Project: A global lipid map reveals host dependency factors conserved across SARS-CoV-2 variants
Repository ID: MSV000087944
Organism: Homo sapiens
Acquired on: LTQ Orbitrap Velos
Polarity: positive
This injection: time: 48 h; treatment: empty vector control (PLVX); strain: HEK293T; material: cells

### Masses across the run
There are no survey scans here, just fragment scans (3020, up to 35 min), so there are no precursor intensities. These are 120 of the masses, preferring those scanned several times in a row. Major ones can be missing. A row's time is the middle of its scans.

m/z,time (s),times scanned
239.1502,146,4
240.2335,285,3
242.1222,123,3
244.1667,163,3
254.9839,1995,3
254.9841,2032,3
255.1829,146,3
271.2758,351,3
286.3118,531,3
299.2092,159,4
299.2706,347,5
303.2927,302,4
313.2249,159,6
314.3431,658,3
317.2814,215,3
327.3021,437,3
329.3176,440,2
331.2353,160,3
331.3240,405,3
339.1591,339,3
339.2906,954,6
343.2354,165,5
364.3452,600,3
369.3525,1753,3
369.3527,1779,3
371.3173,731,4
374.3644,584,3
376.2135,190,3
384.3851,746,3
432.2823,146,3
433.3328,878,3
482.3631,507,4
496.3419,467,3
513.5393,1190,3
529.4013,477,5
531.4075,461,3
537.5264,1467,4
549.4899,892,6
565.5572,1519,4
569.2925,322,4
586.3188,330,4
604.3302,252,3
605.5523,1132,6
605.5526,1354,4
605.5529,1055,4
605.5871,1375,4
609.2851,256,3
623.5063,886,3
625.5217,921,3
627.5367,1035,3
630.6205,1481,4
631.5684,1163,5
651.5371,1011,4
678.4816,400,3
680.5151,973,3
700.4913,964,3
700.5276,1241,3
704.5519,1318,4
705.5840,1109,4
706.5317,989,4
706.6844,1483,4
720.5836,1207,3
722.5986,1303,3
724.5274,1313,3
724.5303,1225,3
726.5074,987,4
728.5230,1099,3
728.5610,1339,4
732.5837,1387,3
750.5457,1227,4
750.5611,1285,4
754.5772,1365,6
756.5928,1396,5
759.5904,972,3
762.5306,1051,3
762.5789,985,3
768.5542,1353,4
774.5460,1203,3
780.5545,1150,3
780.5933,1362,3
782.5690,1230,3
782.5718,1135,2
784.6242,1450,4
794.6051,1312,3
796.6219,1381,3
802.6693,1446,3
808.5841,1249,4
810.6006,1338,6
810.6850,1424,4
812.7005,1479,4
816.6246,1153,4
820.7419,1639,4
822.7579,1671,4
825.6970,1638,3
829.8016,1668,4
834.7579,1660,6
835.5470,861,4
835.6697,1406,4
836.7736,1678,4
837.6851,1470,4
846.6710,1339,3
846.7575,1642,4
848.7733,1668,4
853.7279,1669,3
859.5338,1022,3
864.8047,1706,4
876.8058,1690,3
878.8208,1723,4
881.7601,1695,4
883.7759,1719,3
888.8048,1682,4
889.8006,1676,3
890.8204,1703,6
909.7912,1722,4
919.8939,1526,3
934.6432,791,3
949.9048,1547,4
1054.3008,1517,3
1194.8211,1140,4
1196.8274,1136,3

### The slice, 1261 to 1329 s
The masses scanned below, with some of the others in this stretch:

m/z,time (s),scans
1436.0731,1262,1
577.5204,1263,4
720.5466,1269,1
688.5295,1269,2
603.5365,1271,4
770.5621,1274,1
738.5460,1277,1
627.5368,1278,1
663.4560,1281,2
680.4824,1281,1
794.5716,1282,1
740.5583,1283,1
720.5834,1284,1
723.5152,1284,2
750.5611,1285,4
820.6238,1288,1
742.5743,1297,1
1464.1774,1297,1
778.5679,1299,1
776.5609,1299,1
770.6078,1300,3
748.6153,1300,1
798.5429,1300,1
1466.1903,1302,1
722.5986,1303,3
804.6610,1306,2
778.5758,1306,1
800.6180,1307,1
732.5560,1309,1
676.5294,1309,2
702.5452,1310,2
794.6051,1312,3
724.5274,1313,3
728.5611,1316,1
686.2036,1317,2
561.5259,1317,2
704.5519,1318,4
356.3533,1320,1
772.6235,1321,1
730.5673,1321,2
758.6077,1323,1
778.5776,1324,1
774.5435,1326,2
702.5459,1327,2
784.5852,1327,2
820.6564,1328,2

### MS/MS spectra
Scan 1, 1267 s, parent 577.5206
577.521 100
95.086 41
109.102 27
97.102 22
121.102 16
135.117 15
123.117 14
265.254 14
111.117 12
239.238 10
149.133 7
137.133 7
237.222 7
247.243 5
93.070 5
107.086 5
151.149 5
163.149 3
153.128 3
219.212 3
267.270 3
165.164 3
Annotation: Peaks explained: 121.102 C9H13+, 109.102 C8H13+, 97.102 C7H13+, 95.086 C7H11+. Composition C37H69O4+; not identified further. Estimated probability 1.00. Likely class: Glycerolipids.

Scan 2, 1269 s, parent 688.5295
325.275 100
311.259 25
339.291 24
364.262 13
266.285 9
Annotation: Peaks explained: 339.291 C21H39O3+, 325.275 C20H37O3+, 311.259 C19H35O3+. Ion C38H75NO7P+, likely [M+H]+ of C38H74NO7P; structure open. Estimated probability 1.00. Likely class: Glycerophospholipids.

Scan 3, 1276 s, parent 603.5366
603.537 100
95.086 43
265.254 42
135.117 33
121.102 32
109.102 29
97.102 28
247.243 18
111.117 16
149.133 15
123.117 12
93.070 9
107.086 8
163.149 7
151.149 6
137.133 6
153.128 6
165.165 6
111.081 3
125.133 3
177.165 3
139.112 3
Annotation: Assigned ions: 265.254 C18H33O+, 135.117 C10H15+, 95.086 C7H11+. Composition C39H71O4+; not identified further. Estimated probability 1.00. Likely class: Glycerolipids.

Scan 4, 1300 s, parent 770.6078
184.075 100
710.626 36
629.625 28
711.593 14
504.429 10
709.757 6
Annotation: [M+H]+ of PC O-36:3, C44H84NO7P (rule-based lipid annotation).

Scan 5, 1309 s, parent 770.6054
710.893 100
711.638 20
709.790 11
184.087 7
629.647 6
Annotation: Ion formula probably C44H85NO7P+. This scan alone may not settle the call. Some main peaks are unassigned, so the spectrum may be mixed.

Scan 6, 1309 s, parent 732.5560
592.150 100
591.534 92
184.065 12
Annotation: Ion formula probably C40H79NO8P+.

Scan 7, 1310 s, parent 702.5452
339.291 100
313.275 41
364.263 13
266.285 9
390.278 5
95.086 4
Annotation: Fragment formulas: 364.263 C18H39NO4P+, 339.291 C21H39O3+, 313.275 C19H37O3+. Composition C39H77NO7P+; not identified further. Estimated probability 0.99. Likely class: Glycerophospholipids.

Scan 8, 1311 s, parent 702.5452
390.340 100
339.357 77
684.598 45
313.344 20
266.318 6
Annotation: Ion formula probably C39H77NO7P+. This scan alone may not settle the call. Some main peaks are unassigned, so the spectrum may be mixed.

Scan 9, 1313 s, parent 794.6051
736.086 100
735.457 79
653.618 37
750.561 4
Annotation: Composition C44H86NNaO7P+; not identified further. This scan alone may not settle the call. Some main peaks are unassigned, so the spectrum may be mixed.

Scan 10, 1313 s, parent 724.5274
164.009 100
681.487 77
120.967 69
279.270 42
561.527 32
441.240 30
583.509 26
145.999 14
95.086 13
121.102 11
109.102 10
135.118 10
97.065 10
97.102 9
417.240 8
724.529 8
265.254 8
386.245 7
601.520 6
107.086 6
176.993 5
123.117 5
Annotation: Assigned product ions: 681.487 C37H71NaO7P+, 583.509 C37H68NaO3+, 561.527 C37H69O3+, 441.240 C21H39NaO6P+, 279.270 C19H35O+, 164.009 C2H8NNaO4P+. Ion C39H76NNaO7P+, likely [M+Na]+ of C39H76NO7P; structure open. Estimated probability 0.95. Likely class: Glycerophospholipids.

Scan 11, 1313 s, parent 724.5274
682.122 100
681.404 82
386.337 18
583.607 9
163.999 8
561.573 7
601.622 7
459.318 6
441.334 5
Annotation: Composition C39H76NNaO7P+; not identified further. This scan alone may not settle the call. Some main peaks are unassigned, so the spectrum may be mixed.

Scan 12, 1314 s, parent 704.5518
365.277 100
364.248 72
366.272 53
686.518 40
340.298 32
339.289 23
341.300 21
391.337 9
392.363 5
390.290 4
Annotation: Ion formula probably C39H77NO7P+. What was isolated is the M+2 isotope of that ion.

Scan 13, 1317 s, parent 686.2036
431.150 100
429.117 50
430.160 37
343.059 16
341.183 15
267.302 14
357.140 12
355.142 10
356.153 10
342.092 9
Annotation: Likely siloxane background ion. This scan alone may not settle the call. Estimated probability 0.93.

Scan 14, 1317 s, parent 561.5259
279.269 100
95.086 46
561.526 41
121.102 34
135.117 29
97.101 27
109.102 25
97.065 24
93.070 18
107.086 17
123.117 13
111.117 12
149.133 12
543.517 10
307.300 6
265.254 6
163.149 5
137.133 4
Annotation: Peaks explained: 279.269 C19H35O+, 121.102 C9H13+, 95.086 C7H11+. Ion formula probably C37H69O3+. Estimated probability 0.87.

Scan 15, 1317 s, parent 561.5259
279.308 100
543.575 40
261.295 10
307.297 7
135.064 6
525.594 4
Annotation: Ion formula probably C37H69O3+. This scan alone may not settle the call. Some main peaks are unassigned, so the spectrum may be mixed.

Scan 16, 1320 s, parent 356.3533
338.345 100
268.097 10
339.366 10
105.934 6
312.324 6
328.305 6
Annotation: Ion formula probably C22H46NO2+. This scan alone may not settle the call.

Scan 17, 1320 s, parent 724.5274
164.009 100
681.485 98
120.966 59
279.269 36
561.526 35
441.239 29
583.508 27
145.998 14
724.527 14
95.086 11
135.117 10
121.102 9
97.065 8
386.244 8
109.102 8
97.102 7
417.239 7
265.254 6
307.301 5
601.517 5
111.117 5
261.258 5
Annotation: Assigned product ions: 681.485 C37H71NaO7P+, 279.269 C19H35O+, 164.009 C2H8NNaO4P+. Ion C39H76NNaO7P+, likely [M+Na]+ of C39H76NO7P; structure open. Estimated probability 0.95. Likely class: Glycerophospholipids.

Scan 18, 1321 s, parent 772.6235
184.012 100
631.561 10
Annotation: Ion formula probably C44H87NO7P+. This scan alone may not settle the call.

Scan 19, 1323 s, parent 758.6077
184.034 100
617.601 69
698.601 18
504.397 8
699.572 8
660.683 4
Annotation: Ion formula probably C43H85NO7P+. This scan alone may not settle the call. Some main peaks are unassigned, so the spectrum may be mixed.

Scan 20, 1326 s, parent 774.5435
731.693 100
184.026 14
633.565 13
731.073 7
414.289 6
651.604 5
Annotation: Ion formula probably C43H78NNaO7P+. This scan alone may not settle the call. Some main peaks are unassigned, so the spectrum may be mixed.

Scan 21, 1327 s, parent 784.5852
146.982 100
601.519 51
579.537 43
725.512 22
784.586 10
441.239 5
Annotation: Losses from the precursor: C3H9N to 725.512. Ion formula probably C42H84NNaO8P+. Estimated probability 0.63. Likely class: Glycerophospholipids.

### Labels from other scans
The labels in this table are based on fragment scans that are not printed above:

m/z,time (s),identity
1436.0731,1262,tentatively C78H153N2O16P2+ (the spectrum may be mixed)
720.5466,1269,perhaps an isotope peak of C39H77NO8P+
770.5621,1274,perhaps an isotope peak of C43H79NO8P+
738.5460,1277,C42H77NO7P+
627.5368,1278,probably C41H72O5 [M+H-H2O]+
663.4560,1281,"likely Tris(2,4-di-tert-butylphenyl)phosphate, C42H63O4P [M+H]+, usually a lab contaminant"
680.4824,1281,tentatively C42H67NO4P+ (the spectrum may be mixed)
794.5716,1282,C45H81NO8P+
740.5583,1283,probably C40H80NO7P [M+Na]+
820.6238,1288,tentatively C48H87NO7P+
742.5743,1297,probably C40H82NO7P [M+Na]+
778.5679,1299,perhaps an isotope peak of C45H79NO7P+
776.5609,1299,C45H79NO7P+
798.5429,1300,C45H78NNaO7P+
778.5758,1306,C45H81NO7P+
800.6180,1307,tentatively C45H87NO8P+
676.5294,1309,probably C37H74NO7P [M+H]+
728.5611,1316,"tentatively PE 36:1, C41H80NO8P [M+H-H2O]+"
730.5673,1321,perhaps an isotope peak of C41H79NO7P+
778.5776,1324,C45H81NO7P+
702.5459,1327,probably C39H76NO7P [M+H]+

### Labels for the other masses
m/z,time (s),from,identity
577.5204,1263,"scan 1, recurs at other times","C37H69O4+ (perhaps background, or a peak's tail)"
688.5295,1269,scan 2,probably C38H74NO7P [M+H]+
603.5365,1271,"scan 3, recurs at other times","C39H71O4+ (perhaps background, or a peak's tail)"
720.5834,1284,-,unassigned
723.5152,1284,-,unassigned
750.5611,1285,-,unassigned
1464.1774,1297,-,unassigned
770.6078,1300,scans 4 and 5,"PC O-36:3, C44H84NO7P [M+H]+"
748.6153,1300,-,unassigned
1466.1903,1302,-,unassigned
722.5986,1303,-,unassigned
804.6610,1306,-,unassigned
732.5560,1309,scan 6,tentatively C40H79NO8P+
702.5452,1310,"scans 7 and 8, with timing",probably [M+H]+ of the molecule that gives 724.5274 (C39H76NO7P)
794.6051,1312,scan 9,probably C44H86NNaO7P+ (the spectrum may be mixed)
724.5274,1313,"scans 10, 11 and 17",probably C39H76NO7P [M+Na]+
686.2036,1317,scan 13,probably a siloxane background ion
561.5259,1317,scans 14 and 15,tentatively C37H69O3+
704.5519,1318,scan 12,perhaps an isotope peak of C39H77NO7P+
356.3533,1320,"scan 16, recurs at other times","tentatively C22H46NO2+ (perhaps background, or a peak's tail)"
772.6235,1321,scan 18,tentatively C44H87NO7P+
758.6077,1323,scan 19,tentatively C43H85NO7P+ (the spectrum may be mixed)
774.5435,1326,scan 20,tentatively C43H78NNaO7P+ (the spectrum may be mixed)
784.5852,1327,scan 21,tentatively C42H84NNaO8P+
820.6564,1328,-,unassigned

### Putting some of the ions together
- At 1313 s, 2 masses probably come from one molecule, C39H76NO7P: 724.5274 [M+Na]+ and 702.5452 [M+H]+.